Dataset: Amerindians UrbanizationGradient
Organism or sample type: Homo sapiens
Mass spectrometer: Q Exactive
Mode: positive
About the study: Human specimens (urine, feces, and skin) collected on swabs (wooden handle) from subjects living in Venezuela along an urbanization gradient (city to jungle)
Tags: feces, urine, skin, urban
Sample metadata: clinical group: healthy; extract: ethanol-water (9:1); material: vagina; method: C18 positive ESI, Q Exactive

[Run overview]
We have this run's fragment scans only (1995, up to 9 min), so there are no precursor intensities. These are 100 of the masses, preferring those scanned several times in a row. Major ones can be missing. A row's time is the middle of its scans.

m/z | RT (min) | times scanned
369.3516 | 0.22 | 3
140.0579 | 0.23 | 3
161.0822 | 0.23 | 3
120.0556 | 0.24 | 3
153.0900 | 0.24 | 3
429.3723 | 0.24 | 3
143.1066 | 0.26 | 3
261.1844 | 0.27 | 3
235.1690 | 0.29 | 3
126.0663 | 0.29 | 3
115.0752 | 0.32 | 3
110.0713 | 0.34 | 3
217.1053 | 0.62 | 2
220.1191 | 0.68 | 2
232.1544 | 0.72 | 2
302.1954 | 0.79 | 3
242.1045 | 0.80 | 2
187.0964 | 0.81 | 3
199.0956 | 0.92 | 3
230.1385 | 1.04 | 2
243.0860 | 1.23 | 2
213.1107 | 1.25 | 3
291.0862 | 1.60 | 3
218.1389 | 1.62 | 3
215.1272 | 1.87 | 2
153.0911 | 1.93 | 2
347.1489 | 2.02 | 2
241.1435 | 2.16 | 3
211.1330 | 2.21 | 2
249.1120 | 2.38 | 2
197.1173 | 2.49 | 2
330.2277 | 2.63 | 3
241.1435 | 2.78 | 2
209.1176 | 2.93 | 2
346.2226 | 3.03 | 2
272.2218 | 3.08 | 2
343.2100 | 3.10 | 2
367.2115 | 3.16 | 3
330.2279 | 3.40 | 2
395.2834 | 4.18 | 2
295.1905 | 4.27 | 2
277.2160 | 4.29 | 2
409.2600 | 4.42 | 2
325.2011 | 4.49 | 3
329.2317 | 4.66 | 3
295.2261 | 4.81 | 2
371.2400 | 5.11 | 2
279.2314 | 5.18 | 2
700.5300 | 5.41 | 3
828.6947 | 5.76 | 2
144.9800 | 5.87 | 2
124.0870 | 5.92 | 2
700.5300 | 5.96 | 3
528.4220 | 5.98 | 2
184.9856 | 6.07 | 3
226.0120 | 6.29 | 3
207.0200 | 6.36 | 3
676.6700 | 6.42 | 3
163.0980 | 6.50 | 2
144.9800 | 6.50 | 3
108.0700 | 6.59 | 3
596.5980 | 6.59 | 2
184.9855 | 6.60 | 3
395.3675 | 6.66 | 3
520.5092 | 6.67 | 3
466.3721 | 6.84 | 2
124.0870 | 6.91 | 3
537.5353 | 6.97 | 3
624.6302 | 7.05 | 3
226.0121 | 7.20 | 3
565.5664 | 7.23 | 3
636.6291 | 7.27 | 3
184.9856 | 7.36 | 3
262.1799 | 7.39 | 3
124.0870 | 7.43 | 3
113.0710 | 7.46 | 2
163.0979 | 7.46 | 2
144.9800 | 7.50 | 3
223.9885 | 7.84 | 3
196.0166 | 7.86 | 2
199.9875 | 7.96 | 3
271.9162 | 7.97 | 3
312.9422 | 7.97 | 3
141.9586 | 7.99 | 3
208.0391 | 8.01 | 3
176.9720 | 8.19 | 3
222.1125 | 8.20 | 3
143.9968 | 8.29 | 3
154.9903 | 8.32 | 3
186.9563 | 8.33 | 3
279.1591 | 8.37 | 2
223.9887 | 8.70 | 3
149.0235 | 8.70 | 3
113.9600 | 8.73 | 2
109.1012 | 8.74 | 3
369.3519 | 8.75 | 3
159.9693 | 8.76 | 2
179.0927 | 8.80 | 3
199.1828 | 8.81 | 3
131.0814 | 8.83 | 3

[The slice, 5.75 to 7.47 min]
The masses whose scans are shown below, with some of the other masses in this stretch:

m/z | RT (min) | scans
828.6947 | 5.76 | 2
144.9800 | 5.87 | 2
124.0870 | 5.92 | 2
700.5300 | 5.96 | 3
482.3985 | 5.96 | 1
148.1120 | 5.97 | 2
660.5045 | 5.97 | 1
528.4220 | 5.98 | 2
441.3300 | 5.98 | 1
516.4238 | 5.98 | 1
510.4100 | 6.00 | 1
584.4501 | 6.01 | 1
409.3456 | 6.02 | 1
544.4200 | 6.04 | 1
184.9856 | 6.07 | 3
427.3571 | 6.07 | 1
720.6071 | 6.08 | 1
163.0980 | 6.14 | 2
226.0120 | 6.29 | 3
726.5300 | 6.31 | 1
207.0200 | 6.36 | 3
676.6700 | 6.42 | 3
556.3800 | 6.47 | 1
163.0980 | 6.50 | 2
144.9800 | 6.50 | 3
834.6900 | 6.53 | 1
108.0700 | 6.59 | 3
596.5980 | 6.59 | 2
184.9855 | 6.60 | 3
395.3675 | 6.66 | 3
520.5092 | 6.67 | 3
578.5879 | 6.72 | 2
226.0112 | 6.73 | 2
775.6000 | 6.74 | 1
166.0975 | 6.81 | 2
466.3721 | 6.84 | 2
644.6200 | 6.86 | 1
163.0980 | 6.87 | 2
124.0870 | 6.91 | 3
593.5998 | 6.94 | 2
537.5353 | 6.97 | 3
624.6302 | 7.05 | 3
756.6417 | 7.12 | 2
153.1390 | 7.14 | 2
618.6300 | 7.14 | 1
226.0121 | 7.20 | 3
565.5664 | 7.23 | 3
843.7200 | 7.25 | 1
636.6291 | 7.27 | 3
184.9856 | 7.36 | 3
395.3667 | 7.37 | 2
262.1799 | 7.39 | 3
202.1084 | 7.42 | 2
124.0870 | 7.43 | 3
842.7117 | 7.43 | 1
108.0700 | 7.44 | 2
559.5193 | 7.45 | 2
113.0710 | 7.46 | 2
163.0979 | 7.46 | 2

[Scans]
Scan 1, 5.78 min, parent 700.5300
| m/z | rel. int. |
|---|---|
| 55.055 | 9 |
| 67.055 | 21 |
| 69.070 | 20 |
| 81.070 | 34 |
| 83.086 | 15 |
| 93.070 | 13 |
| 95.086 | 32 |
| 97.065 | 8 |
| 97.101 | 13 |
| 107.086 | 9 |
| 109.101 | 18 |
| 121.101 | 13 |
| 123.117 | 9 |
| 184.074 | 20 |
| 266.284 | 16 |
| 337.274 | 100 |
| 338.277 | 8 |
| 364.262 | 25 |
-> Ion formula C39H75NO7P+; adduct and structure open. Confidence 1.00. Class: Glycerophospholipids.
Fragment ions: 337.274: C21H37O3+; 266.284: C18H36N+; 184.074: C5H15NO4P+; 123.117: C9H15+; 109.101: C8H13+; 107.086: C8H11+; 97.101: C7H13+; 97.065: C6H9O+; 95.086: C7H11+; 93.070: C7H9+; 83.086: C6H11+; 81.070: C6H9+; 69.070: C5H9+; 67.055: C5H7+; 55.055: C4H7+

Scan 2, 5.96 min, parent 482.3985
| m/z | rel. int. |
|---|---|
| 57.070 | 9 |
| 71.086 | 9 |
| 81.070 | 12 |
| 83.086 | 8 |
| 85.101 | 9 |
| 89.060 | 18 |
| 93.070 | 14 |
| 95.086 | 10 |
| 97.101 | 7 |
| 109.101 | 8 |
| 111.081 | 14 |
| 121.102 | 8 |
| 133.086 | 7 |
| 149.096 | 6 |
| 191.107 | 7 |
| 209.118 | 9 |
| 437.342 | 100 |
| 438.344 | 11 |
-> Neutral losses: C2H7N to 437.342. Ranked ion formulas (unconfirmed): C32H52NO2+, score 0.54. If C32H52NO2+: fragment formulas: 437.342 C30H45O2+, 191.107 C12H15O2+, 149.096 C10H13O+, 111.081 C7H11O+, 109.101 C8H13+, 97.101 C7H13+, 95.086 C7H11+, 93.070 C7H9+, 85.101 C6H13+, 83.086 C6H11+, 81.070 C6H9+, 71.086 C5H11+, 57.070 C4H9+.

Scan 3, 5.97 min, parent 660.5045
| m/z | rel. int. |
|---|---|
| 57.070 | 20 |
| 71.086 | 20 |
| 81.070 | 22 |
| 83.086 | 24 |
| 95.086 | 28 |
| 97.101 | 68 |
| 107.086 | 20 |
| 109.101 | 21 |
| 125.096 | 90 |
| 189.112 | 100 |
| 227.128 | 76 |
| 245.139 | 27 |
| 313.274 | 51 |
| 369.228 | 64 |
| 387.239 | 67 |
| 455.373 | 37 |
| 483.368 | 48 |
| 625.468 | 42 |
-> Tentative composition C36H70NO9+.
Fragment ions: 625.468: C36H65O8+; 483.368: C28H51O6+; 455.373: C27H51O5+; 387.239: C20H35O7+; 313.274: C19H37O3+; 245.139: C12H21O5+; 227.128: C12H19O4+; 189.112: C9H17O4+; 109.101: C8H13+; 107.086: C8H11+; 97.101: C7H13+; 95.086: C7H11+; 83.086: C6H11+; 81.070: C6H9+; 71.086: C5H11+; 57.070: C4H9+

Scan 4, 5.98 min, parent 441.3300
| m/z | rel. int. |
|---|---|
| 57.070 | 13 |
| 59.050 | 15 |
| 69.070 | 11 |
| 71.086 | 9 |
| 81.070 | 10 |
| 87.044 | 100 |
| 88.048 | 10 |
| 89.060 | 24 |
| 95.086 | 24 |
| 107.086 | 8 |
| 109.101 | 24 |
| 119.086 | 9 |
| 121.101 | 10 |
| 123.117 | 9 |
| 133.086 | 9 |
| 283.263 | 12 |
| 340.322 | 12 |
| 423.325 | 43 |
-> Low-mass fragments fit 123.117 C9H15+, 119.086 C9H11+, 109.101 C8H13+, 107.086 C8H11+, 95.086 C7H11+, 89.060 C4H9O2+, 87.044 C4H7O2+, 81.070 C6H9+, 71.086 C5H11+, 69.070 C5H9+, 59.050 C3H7O+, 57.070 C4H9+. Ranked ion formulas (unconfirmed): C24H45N2O5+, score 0.11.

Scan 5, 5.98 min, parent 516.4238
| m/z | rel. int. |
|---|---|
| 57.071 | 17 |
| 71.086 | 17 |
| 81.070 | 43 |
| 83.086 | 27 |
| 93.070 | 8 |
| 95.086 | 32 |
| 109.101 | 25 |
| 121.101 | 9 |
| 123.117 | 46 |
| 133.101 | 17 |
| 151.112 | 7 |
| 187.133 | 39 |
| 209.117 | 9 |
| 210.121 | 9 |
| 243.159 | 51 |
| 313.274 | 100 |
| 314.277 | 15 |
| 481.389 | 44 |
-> Tentative composition C29H58NO6+.
Fragment ions: 481.389: C29H53O5+; 313.274: C19H37O3+; 243.159: C13H23O4+; 209.117: C12H17O3+; 187.133: C10H19O3+; 151.112: C10H15O+; 123.117: C9H15+; 109.101: C8H13+; 95.086: C7H11+; 93.070: C7H9+; 83.086: C6H11+; 81.070: C6H9+; 71.086: C5H11+; 57.071: C4H9+

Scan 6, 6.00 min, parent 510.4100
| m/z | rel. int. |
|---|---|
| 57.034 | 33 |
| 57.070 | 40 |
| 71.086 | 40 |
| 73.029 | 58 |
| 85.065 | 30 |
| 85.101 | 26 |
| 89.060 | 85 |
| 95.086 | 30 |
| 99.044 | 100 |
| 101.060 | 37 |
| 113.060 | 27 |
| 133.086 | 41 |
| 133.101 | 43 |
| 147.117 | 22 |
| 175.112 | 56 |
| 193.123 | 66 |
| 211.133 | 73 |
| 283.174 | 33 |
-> Low-mass fragments fit 147.117 C11H15+, 95.086 C7H11+, 89.060 C4H9O2+, 85.101 C6H13+, 73.029 C3H5O2+, 71.086 C5H11+, 57.070 C4H9+, 57.034 C3H5O+.

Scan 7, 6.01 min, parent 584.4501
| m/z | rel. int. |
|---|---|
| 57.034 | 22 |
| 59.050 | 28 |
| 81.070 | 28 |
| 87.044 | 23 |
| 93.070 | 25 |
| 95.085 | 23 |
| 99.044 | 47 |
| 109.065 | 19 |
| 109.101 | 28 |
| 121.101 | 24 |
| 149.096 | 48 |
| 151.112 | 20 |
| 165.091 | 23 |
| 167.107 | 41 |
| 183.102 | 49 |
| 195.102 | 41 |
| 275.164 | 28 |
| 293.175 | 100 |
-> Tentative composition C33H62NO7+. Confidence 0.58.
Fragment ions: 293.175: C17H25O4+; 275.164: C17H23O3+; 195.102: C11H15O3+; 183.102: C10H15O3+; 167.107: C10H15O2+; 165.091: C10H13O2+; 151.112: C10H15O+; 149.096: C10H13O+; 109.101: C8H13+; 109.065: C7H9O+; 99.044: C5H7O2+; 95.085: C7H11+; 93.070: C7H9+; 87.044: C4H7O2+; 81.070: C6H9+; 59.050: C3H7O+; 57.034: C3H5O+

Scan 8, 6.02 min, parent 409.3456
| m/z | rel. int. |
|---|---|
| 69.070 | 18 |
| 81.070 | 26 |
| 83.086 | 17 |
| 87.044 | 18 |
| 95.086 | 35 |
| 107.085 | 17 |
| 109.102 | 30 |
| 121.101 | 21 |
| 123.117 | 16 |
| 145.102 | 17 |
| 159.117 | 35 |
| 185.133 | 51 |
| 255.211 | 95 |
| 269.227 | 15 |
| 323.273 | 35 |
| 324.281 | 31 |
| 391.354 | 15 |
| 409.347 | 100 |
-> Tentative composition C29H45O+. Confidence 0.77.
Fragment ions: 409.347: C29H45O+ precursor; 324.281: C24H36+•; 323.273: C24H35+; 269.227: C20H29+; 255.211: C19H27+; 185.133: C14H17+; 159.117: C12H15+; 145.102: C11H13+; 123.117: C9H15+; 109.102: C8H13+; 107.085: C8H11+; 95.086: C7H11+; 83.086: C6H11+; 81.070: C6H9+; 69.070: C5H9+

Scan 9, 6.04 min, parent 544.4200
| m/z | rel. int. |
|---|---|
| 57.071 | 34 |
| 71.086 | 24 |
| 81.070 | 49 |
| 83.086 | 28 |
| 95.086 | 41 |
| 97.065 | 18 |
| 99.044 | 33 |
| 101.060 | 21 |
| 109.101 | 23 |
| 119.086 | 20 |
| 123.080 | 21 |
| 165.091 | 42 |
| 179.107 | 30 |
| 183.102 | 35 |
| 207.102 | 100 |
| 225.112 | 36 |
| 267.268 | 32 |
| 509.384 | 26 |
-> Ion C30H58NO7+, likely [M+NH4]+ of C30H54O7; structure open. Confidence 0.84.
Fragment ions: 509.384: C30H53O6+; 267.268: C18H35O+; 225.112: C12H17O4+; 207.102: C12H15O3+; 183.102: C10H15O3+; 179.107: C11H15O2+; 165.091: C10H13O2+; 119.086: C9H11+; 109.101: C8H13+; 101.060: C5H9O2+; 99.044: C5H7O2+; 97.065: C6H9O+; 95.086: C7H11+; 83.086: C6H11+; 81.070: C6H9+; 71.086: C5H11+; 57.071: C4H9+

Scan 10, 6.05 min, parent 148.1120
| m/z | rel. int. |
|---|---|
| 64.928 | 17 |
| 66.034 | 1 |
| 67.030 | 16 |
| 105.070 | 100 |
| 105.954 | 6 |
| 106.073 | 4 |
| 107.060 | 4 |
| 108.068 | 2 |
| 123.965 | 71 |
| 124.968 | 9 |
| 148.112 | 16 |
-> Ion formula C10H14N+; adduct and structure open. This scan alone may not settle the call.

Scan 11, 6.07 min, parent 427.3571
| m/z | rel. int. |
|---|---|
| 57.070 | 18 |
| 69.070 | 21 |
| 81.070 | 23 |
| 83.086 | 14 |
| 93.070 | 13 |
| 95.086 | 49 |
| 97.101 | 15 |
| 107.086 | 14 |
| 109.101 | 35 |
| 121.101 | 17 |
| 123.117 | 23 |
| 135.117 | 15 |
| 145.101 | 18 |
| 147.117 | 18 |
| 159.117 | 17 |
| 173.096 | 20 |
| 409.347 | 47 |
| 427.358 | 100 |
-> Ion formula C29H47O2+; adduct and structure open. This scan alone may not settle the call. Confidence 0.97.
Fragment ions: 427.358: C29H47O2+ precursor; 409.347: C29H45O+; 173.096: C12H13O+; 159.117: C12H15+; 147.117: C11H15+; 145.101: C11H13+; 135.117: C10H15+; 123.117: C9H15+; 109.101: C8H13+; 107.086: C8H11+; 97.101: C7H13+; 95.086: C7H11+; 93.070: C7H9+; 83.086: C6H11+; 81.070: C6H9+; 69.070: C5H9+; 57.070: C4H9+

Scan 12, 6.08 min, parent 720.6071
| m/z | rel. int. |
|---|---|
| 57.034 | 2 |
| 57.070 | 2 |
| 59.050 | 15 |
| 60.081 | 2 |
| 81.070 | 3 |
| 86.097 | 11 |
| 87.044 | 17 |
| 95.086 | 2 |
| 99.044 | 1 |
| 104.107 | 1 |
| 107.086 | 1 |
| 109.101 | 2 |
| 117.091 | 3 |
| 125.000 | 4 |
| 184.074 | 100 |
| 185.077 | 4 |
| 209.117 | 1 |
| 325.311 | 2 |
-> Low-mass fragments fit 87.044 C4H7O2+, 86.097 C5H12N+, 59.050 C3H7O+.

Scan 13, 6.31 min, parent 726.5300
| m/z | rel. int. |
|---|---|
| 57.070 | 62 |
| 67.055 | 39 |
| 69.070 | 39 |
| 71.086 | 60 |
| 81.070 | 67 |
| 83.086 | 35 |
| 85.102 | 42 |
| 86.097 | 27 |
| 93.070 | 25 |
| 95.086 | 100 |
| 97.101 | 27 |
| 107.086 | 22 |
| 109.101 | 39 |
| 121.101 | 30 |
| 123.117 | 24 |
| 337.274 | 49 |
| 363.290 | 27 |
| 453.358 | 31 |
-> Low-mass fragments fit 123.117 C9H15+, 109.101 C8H13+, 107.086 C8H11+, 97.101 C7H13+, 95.086 C7H11+, 93.070 C7H9+, 86.097 C5H12N+, 85.102 C6H13+, 83.086 C6H11+, 81.070 C6H9+, 71.086 C5H11+, 69.070 C5H9+, 67.055 C5H7+, 57.070 C4H9+. Ranked ion formulas (unconfirmed): C44H72NO7+, score 0.32.

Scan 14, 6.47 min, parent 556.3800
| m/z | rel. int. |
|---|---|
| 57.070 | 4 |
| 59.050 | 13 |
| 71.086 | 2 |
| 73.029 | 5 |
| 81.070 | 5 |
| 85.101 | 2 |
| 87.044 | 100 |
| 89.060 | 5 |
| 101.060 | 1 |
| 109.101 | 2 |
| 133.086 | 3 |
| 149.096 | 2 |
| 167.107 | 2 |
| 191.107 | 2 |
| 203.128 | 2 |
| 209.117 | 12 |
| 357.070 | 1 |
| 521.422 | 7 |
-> Low-mass fragments fit 89.060 C4H9O2+, 87.044 C4H7O2+, 81.070 C6H9+, 59.050 C3H7O+. Ranked ion formulas (unconfirmed): C37H50NO3+, score 0.16.

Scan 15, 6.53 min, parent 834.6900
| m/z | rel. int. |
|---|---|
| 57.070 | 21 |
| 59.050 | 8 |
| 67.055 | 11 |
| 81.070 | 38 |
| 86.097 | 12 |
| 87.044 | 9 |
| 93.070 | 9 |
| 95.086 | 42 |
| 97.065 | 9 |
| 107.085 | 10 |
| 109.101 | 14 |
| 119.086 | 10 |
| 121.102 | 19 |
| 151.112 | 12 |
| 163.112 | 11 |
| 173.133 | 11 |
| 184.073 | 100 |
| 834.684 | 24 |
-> Low-mass fragments fit 173.133 C13H17+, 119.086 C9H11+, 109.101 C8H13+, 107.085 C8H11+, 95.086 C7H11+, 93.070 C7H9+, 87.044 C4H7O2+, 86.097 C5H12N+, 81.070 C6H9+, 67.055 C5H7+, 59.050 C3H7O+, 57.070 C4H9+.

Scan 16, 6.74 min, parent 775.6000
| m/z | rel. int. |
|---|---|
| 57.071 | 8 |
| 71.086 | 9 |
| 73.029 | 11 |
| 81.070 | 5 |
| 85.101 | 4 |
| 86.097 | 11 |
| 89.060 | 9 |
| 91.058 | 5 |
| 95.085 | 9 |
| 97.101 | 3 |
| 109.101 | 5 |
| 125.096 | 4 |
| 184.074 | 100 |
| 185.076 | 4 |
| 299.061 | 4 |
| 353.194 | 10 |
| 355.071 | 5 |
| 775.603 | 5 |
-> Tentative composition C42H84N2O8P+. Another ion of the same compound would help confirm this. Confidence 0.68.
Fragment ions: 775.603: C42H84N2O8P+ precursor; 184.074: C5H15NO4P+; 109.101: C8H13+; 95.085: C7H11+; 86.097: C5H12N+; 81.070: C6H9+; 73.029: C3H5O2+; 71.086: C5H11+; 57.071: C4H9+

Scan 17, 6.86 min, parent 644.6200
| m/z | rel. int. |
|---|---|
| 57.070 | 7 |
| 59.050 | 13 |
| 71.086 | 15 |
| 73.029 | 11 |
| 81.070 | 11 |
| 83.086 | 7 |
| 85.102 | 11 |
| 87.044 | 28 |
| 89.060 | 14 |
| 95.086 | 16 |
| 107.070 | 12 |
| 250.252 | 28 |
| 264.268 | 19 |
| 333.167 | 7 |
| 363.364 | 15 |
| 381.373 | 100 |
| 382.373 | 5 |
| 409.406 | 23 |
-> Low-mass fragments fit 107.070 C4H11O3+, 95.086 C7H11+, 89.060 C4H9O2+, 87.044 C4H7O2+, 85.102 C6H13+, 83.086 C6H11+, 81.070 C6H9+, 73.029 C3H5O2+, 71.086 C5H11+, 59.050 C3H7O+, 57.070 C4H9+. Ranked ion formulas (unconfirmed): C39H82NO5+, score 0.23.

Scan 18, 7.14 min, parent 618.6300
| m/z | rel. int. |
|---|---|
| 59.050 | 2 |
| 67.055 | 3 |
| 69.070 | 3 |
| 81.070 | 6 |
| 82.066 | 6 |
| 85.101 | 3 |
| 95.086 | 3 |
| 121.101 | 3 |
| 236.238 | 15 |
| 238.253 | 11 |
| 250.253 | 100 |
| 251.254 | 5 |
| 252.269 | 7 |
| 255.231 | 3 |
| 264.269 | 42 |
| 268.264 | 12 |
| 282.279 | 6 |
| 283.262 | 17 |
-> Low-mass fragments fit 82.066 C5H8N+, 81.070 C6H9+.

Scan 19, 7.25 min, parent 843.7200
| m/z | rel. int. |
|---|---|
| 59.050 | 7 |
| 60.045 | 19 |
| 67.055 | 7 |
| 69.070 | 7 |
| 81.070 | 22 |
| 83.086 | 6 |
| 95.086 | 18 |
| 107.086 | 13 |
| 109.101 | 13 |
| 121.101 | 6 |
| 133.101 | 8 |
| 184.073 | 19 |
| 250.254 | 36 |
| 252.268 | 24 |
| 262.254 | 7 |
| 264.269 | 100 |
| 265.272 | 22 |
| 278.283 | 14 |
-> Low-mass fragments fit 109.101 C8H13+, 107.086 C8H11+, 95.086 C7H11+, 83.086 C6H11+, 81.070 C6H9+, 69.070 C5H9+, 67.055 C5H7+, 60.045 C2H6NO+, 59.050 C3H7O+.

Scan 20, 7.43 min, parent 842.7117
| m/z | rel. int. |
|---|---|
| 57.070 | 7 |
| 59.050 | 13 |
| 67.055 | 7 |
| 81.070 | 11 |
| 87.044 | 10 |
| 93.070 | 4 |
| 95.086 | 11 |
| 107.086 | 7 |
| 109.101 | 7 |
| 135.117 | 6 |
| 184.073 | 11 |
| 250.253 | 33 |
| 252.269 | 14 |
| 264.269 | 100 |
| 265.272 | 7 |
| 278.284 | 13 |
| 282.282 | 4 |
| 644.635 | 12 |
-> Probably HexCer 43:1;O3, C49H95NO9, as [M+H]+. Confidence 0.86.
Fragment ions: 644.635: C43H82NO2+; 282.282: C18H36NO+; 278.284: C19H36N+; 264.269: C18H34N+; 252.269: C17H34N+; 250.253: C17H32N+; 135.117: C10H15+; 109.101: C8H13+; 107.086: C8H11+; 95.086: C7H11+; 87.044: C4H7O2+; 81.070: C6H9+; 67.055: C5H7+; 59.050: C3H7O+; 57.070: C4H9+

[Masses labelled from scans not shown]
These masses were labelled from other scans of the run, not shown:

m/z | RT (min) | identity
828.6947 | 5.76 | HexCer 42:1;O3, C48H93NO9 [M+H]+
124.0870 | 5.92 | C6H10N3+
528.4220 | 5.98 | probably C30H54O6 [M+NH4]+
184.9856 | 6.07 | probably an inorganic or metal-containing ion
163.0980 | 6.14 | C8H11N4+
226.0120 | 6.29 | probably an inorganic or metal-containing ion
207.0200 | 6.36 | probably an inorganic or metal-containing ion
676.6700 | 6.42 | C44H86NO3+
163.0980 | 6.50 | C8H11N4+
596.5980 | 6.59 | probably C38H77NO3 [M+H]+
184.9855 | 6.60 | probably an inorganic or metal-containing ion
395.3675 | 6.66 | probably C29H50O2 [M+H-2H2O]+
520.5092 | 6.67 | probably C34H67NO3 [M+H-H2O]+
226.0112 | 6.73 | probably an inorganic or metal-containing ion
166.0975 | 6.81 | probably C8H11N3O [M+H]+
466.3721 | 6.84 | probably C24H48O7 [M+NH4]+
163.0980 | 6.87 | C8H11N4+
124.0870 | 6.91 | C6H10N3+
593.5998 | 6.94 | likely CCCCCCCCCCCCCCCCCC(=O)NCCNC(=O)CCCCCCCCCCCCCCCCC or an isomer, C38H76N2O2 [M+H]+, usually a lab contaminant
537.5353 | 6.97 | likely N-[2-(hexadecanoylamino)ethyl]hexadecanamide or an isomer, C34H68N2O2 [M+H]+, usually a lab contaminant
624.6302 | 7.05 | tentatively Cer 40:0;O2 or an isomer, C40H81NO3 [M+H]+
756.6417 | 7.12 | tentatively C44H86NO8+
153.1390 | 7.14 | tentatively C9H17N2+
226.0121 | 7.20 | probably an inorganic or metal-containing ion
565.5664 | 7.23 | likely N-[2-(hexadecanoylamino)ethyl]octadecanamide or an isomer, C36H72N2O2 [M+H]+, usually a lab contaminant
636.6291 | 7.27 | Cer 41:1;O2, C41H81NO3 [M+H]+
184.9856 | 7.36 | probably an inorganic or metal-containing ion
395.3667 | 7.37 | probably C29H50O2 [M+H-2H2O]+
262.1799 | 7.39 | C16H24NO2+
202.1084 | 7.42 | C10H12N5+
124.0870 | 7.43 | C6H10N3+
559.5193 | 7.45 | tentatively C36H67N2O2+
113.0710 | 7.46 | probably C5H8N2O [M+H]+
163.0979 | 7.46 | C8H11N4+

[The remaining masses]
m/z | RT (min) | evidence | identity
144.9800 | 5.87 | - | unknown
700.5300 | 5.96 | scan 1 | C39H75NO7P+
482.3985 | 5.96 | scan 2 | unknown
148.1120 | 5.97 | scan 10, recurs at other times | probably C10H14N+ (perhaps background, or a peak's tail)
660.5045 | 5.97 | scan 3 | tentatively C36H70NO9+
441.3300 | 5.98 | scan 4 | unknown
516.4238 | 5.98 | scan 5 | tentatively C29H58NO6+
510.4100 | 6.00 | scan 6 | unknown
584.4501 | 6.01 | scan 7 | tentatively C33H62NO7+
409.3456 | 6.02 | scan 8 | tentatively C29H45O+
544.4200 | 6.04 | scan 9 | probably C30H54O7 [M+NH4]+
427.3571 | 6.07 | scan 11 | probably C29H47O2+
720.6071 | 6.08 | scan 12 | unknown
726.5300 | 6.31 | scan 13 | unknown
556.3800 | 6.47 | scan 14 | unknown
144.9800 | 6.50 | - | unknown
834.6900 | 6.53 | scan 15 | unknown
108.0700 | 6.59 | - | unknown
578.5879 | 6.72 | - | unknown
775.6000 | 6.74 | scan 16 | tentatively C42H84N2O8P+
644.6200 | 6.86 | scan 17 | unknown
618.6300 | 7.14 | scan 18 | unknown
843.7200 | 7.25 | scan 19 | unknown
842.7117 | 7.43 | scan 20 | likely HexCer 43:1;O3, C49H95NO9 [M+H]+
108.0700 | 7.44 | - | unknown